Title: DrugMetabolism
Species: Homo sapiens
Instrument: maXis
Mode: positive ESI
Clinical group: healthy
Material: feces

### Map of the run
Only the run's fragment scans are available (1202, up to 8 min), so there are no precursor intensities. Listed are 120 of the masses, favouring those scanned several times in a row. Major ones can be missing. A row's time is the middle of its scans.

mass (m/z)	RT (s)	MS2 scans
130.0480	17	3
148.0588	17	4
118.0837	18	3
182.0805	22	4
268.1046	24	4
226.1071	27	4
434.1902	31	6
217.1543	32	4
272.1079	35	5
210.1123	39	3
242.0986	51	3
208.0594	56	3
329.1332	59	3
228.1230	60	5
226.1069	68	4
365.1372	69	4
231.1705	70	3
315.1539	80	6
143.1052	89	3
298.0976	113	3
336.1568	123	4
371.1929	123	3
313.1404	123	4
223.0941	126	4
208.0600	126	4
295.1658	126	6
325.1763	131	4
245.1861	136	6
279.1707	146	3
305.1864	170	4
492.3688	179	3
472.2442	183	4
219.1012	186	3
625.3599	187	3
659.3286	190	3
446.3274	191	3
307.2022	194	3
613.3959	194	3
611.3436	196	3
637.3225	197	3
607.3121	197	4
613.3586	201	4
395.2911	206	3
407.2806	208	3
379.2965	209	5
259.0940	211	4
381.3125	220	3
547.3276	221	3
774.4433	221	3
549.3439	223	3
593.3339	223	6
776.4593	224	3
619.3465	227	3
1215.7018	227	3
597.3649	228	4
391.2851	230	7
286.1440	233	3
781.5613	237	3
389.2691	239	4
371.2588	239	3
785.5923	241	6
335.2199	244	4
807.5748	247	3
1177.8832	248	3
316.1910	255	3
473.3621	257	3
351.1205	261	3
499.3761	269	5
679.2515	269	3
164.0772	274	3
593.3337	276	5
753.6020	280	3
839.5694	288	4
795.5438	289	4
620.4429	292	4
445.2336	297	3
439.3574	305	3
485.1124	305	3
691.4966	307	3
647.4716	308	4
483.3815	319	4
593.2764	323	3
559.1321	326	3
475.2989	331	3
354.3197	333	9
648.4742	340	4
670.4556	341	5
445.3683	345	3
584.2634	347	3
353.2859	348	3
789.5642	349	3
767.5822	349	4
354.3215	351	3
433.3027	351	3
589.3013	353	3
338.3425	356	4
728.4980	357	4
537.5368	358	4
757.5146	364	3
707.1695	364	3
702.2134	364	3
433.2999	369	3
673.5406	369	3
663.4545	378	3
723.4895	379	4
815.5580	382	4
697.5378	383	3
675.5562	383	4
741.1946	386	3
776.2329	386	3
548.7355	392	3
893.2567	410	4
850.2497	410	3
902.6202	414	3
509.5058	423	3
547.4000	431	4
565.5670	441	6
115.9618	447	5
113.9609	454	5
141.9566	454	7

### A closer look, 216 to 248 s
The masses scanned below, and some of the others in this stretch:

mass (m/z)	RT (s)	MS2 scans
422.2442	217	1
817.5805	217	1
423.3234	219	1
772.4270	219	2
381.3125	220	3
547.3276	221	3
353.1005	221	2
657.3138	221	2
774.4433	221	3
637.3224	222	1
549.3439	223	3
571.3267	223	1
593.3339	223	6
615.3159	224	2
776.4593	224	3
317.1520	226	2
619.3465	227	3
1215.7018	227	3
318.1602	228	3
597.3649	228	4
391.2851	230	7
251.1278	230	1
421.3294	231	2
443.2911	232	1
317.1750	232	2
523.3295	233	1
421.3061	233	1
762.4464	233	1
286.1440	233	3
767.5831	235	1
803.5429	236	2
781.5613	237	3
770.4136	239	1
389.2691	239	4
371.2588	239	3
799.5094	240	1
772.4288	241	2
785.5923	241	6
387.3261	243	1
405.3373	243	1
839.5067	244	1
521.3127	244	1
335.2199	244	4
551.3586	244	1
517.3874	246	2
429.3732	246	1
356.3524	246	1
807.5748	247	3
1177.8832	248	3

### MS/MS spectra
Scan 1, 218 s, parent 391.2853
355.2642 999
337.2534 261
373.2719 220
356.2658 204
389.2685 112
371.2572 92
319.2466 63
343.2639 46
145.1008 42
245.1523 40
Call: Composition C24H39O4+; not identified further.

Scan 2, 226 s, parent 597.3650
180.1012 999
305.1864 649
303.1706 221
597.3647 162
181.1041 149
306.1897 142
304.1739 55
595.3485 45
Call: [M+H]+ of C33H48N4O6, probably Stercobilinogen, CCC1C(=O)NC(Cc2[nH]c(Cc3[nH]c(CC4NC(=O)C(C)C4CC)c(C)c3CCC(=O)O)c(CCC(=O)O)c2C)C1C. (p = 0.72). Class: Tetrapyrroles and derivatives.
Fragment ions:
- 180.1012: C10H14NO2+
- 303.1706: C17H23N2O3+
- 597.3647: C33H49N4O6+ (precursor)
Possible structures for C33H48N4O6 [M+H]+ (probability):
- Stercobilinogen, CCC1C(=O)NC(Cc2[nH]c(Cc3[nH]c(CC4NC(=O)C(C)C4CC)c(C)c3CCC(=O)O)c(CCC(=O)O)c2C)C1C (0.72)
- not listed (0.28)

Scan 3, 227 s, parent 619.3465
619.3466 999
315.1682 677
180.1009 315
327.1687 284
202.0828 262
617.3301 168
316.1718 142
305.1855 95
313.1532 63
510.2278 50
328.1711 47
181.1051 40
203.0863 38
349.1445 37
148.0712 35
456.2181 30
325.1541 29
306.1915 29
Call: Elutes with scan 2, and together they fit one molecule, C33H48N4O6, as [M+H]+ there and [M+Na]+ here. [M+Na]+ of C33H48N4O6, probably Stercobilinogen, CCC1C(=O)NC(Cc2[nH]c(Cc3[nH]c(CC4NC(=O)C(C)C4CC)c(C)c3CCC(=O)O)c(CCC(=O)O)c2C)C1C. (p = 0.72). Class: Tetrapyrroles and derivatives.
Fragment ions:
- 148.0712: C4H10N3O3+
- 180.1009: C10H14NO2+
- 349.1445: C14H22N4NaO5+
- 619.3466: C33H48N4NaO6+ (precursor)
Possible structures for C33H48N4O6 [M+Na]+ (probability):
- Stercobilinogen, CCC1C(=O)NC(Cc2[nH]c(Cc3[nH]c(CC4NC(=O)C(C)C4CC)c(C)c3CCC(=O)O)c(CCC(=O)O)c2C)C1C (0.72)
- not listed (0.28)

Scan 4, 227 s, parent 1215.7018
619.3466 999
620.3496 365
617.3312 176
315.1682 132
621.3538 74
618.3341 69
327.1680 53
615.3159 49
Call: Comes out with scan 2, and the two masses fit one molecule, C33H48N4O6, as [M+H]+ there and [2M+Na]+ here. The ion is then C66H96N8NaO12+.

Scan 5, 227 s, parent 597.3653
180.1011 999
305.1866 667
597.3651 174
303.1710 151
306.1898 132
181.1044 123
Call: [M+H]+ of C33H48N4O6, probably Stercobilinogen, CCC1C(=O)NC(Cc2[nH]c(Cc3[nH]c(CC4NC(=O)C(C)C4CC)c(C)c3CCC(=O)O)c(CCC(=O)O)c2C)C1C. (p = 0.72). Class: Tetrapyrroles and derivatives.
Fragment ions:
- 180.1011: C10H14NO2+
- 597.3651: C33H49N4O6+ (precursor)
Possible structures for C33H48N4O6 [M+H]+ (probability):
- Stercobilinogen, CCC1C(=O)NC(Cc2[nH]c(Cc3[nH]c(CC4NC(=O)C(C)C4CC)c(C)c3CCC(=O)O)c(CCC(=O)O)c2C)C1C (0.72)
- not listed (0.28)

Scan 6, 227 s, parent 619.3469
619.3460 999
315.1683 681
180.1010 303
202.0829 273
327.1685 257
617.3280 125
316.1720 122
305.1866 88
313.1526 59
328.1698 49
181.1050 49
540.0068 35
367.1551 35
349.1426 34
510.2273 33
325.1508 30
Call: Appears at about the same time as scan 2, and the two masses fit one molecule, C33H48N4O6, as [M+H]+ there and [M+Na]+ here. Tentatively Stercobilinogen, CCC1C(=O)NC(Cc2[nH]c(Cc3[nH]c(CC4NC(=O)C(C)C4CC)c(C)c3CCC(=O)O)c(CCC(=O)O)c2C)C1C (C33H48N4O6, [M+Na]+). (p = 0.68).
Fragment ions:
- 180.1010: C10H14NO2+
- 202.0829: C10H13NNaO2+
- 349.1426: C22H21O4+
- 619.3460: C33H48N4NaO6+ (precursor)
Possible structures for C33H48N4O6 [M+Na]+ (probability):
- Stercobilinogen, CCC1C(=O)NC(Cc2[nH]c(Cc3[nH]c(CC4NC(=O)C(C)C4CC)c(C)c3CCC(=O)O)c(CCC(=O)O)c2C)C1C (0.68)
- not listed (0.32)

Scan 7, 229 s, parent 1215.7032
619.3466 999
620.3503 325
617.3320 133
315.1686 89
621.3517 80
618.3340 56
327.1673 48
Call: Elutes with scan 2, and the two masses fit one molecule, C33H48N4O6, as [M+H]+ there and [2M+Na]+ here. The ion is then C66H96N8NaO12+.

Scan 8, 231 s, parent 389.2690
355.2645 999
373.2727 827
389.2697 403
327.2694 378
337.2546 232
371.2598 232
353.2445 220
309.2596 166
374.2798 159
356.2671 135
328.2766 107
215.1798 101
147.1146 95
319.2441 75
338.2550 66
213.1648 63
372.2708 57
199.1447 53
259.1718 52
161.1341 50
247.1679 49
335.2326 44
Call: Composition C24H37O4+; not identified further. This scan alone may not settle the call.

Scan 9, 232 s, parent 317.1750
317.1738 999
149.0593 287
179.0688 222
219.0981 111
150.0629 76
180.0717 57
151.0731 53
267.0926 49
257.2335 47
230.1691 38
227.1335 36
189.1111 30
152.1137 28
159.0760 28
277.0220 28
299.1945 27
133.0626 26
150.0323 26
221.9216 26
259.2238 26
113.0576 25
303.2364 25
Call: Composition C19H25O4+; not identified further. (p = 0.93).
Fragment ions:
- 149.0593: C9H9O2+ loss of C10H16O2
- 179.0688: C10H11O3+ loss of C9H14O
- 189.1111: C9H17O4+ loss of C10H8

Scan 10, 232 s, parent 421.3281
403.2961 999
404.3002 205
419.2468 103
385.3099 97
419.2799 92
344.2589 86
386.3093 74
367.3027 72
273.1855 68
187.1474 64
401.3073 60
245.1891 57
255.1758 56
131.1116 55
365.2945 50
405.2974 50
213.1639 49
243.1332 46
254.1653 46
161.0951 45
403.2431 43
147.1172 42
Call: Composition C26H45O4+; not identified further. This scan alone may not settle the call. Some main peaks are unassigned, so the spectrum may be mixed.

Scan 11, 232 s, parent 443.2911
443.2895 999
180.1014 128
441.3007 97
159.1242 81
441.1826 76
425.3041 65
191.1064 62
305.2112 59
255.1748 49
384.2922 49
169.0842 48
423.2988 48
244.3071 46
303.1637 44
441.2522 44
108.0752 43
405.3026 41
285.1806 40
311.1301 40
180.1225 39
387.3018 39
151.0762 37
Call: Ion formula probably C24H40N2NaO4+. Another ion of the same compound would help confirm this.

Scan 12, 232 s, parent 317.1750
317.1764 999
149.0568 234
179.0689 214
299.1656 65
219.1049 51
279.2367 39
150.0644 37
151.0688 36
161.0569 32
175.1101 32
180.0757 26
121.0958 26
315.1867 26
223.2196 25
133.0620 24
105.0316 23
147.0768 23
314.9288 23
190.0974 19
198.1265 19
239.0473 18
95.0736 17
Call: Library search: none. No confident formula. By mass alone: 121.0958 C4H13N2O2+.

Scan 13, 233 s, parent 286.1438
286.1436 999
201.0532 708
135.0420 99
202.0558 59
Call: Composition C17H20NO3+; not identified further. (p = 0.97). Class: Benzodioxoles. This scan alone may not settle the call.
Fragment ions:
- 201.0532: C12H9O3+ loss of C5H11N
- 286.1436: C17H20NO3+ (precursor)

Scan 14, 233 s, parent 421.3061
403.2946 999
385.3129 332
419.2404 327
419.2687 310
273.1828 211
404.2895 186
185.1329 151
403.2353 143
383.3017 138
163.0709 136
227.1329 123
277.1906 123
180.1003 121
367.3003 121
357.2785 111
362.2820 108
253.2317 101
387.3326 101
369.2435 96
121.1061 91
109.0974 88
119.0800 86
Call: Ion formula probably C24H41N2O4+.

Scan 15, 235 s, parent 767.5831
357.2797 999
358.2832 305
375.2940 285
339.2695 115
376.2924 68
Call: Ion formula probably C48H79O7+. Another ion of the same compound would help confirm this. (p = 0.77).
Fragment ions:
- 357.2797: C24H37O2+

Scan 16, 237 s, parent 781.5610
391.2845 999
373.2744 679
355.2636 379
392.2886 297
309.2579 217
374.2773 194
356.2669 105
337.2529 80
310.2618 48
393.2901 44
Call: Composition C48H77O8+; not identified further. (p = 1.00). Class: Steroids and steroid derivatives.
Fragment ions:
- 309.2579: C23H33+
- 337.2529: C24H33O+
- 355.2636: C24H35O2+
- 373.2744: C24H37O3+
- 391.2845: C24H39O4+

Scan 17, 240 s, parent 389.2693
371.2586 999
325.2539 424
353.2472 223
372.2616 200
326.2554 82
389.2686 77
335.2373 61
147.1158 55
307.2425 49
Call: [M+H]+ of C24H36O4; a weak lead is 3,12-Diketocholanic acid, CC(CCC(=O)O)C1CCC2C3CCC4CC(=O)CCC4(C)C3CC(=O)C12C or something close to it. (p = 0.51). Class: Steroids and steroid derivatives.
Fragment ions:
- 147.1158: C11H15+
- 307.2425: C23H31+
- 335.2373: C24H31O+ loss of 3 H2O
- 353.2472: C24H33O2+ loss of 2 H2O
- 371.2586: C24H35O3+ loss of H2O
- 389.2686: C24H37O4+ (precursor)
Possible structures for C24H36O4 [M+H]+ (probability):
- 3,12-Diketocholanic acid, CC(CCC(=O)O)C1CCC2C3CCC4CC(=O)CCC4(C)C3CC(=O)C12C (0.32)
- 7,12-Dioxo-5beta-cholan-24-oic acid, CC(CCC(=O)O)C1CCC2C3C(=O)CC4CCCCC4(C)C3CC(=O)C12C (0.05)
- not listed (0.63)

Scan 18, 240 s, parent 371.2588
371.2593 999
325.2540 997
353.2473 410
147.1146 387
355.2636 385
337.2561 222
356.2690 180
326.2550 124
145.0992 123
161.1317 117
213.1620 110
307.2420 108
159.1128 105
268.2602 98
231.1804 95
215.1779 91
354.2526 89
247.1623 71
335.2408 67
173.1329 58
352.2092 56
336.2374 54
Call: Elutes with scan 17, and the two masses fit one molecule, C24H36O4, as [M+H]+ there and [M+H-H2O]+ here. That would make the ion C24H35O3+.

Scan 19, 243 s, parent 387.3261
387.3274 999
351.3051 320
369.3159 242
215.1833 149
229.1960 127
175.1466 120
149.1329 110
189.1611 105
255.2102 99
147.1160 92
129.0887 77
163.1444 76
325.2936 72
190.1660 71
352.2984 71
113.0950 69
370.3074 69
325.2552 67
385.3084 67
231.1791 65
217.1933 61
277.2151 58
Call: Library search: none. No confident formula. Mass differences fit H2O to 369.3159, 2 H2O to 351.3051. By mass alone: 149.1329 C11H17+, 147.1160 C11H15+.

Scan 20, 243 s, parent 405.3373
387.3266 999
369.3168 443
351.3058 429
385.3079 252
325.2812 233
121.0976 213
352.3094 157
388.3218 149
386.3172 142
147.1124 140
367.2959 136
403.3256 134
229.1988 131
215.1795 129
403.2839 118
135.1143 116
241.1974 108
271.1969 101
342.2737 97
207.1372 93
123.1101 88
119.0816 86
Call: Ion formula probably C26H45O3+.

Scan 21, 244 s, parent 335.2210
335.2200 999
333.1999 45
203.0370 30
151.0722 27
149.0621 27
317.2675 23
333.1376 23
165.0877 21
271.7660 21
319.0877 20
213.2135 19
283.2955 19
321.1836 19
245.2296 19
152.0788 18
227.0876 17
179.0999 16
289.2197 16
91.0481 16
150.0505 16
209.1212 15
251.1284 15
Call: Ion formula probably C18H32NaO4+. This scan alone may not settle the call.

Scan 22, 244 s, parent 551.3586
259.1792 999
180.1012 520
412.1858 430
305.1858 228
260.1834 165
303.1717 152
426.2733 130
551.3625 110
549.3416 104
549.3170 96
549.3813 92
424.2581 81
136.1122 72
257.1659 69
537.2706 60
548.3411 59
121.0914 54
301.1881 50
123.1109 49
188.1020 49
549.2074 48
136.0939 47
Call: Ion formula probably C32H47N4O4+. (p = 0.53).
Fragment ions:
- 136.1122: C9H14N+
- 180.1012: C10H14NO2+
- 188.1020: C7H14N3O3+
- 259.1792: C16H23N2O+
- 301.1881: C18H25N2O2+
- 305.1858: C17H25N2O3+
- 424.2581: C25H34N3O3+ loss of C7H13NO
- 426.2733: C25H36N3O3+ loss of C7H11NO
- 551.3625: C32H47N4O4+ (precursor)

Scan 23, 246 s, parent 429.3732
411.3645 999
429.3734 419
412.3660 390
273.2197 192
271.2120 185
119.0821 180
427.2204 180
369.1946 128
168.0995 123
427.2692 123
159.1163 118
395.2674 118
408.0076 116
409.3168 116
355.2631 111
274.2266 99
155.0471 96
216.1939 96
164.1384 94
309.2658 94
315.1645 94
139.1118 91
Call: Composition C29H49O2+; not identified further.

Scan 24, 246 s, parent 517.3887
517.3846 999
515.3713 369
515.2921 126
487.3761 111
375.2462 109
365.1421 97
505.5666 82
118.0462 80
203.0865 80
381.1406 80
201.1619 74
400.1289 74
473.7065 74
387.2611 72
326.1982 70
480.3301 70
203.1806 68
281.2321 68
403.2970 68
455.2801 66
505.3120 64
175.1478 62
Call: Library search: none. No confident formula. Mass differences fit CH2O to 487.3761.

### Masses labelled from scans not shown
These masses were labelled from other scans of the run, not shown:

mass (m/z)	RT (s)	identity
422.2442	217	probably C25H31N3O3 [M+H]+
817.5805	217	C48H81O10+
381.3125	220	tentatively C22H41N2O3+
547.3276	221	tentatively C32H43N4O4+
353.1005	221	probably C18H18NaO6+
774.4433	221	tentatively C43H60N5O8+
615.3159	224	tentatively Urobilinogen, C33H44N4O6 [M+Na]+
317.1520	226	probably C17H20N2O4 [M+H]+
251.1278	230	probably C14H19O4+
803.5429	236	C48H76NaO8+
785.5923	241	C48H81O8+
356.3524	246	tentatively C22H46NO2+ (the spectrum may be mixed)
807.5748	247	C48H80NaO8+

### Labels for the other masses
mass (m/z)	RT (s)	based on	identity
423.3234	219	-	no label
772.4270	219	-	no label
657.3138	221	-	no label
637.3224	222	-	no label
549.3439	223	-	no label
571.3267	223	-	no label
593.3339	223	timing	probably [M+H]+ of the molecule that gives 615.3159 (tentatively Urobilinogen)
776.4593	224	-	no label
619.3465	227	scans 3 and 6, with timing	probably [M+Na]+ of the molecule that gives 597.3649 (likely Stercobilinogen)
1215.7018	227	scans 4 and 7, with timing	probably [2M+Na]+ of the molecule that gives 597.3649 (likely Stercobilinogen)
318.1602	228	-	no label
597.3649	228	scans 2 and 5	likely Stercobilinogen, C33H48N4O6 [M+H]+
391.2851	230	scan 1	probably C24H39O4+
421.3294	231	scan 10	probably C26H45O4+ (the spectrum may be mixed)
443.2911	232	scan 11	tentatively C24H40N2NaO4+
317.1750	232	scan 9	C19H25O4+
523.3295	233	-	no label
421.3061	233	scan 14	tentatively C24H41N2O4+
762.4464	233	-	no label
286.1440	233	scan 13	probably C17H20NO3+
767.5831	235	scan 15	tentatively C48H79O7+
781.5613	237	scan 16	C48H77O8+
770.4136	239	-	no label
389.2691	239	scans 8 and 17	tentatively 3,12-Diketocholanic acid or an isomer, C24H36O4 [M+H]+
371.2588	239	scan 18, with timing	probably [M+H-H2O]+ of the molecule that gives 389.2691 (tentatively 3,12-Diketocholanic acid or an isomer)
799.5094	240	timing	probably [2M+Na]+ of the molecule that gives 389.2691 (tentatively 3,12-Diketocholanic acid or an isomer)
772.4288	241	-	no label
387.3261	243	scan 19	no label
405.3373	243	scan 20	tentatively C26H45O3+
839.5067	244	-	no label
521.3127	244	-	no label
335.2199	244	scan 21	tentatively C18H32NaO4+
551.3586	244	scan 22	tentatively C32H47N4O4+
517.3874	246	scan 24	no label
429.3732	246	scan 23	probably C29H49O2+
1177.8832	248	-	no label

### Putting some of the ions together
- At 224 s, 2 masses probably come from one molecule, tentatively Urobilinogen (C33H44N4O6): 615.3159 [M+Na]+ and 593.3339 [M+H]+.
- At 228 s, 3 masses probably come from one molecule, likely Stercobilinogen (C33H48N4O6): 597.3649 [M+H]+, 619.3465 [M+Na]+ and 1215.7018 [2M+Na]+.
- At 239 s, 3 masses probably come from one molecule, tentatively 3,12-Diketocholanic acid or an isomer (C24H36O4): 389.2691 [M+H]+, 371.2588 [M+H-H2O]+ and 799.5094 [2M+Na]+.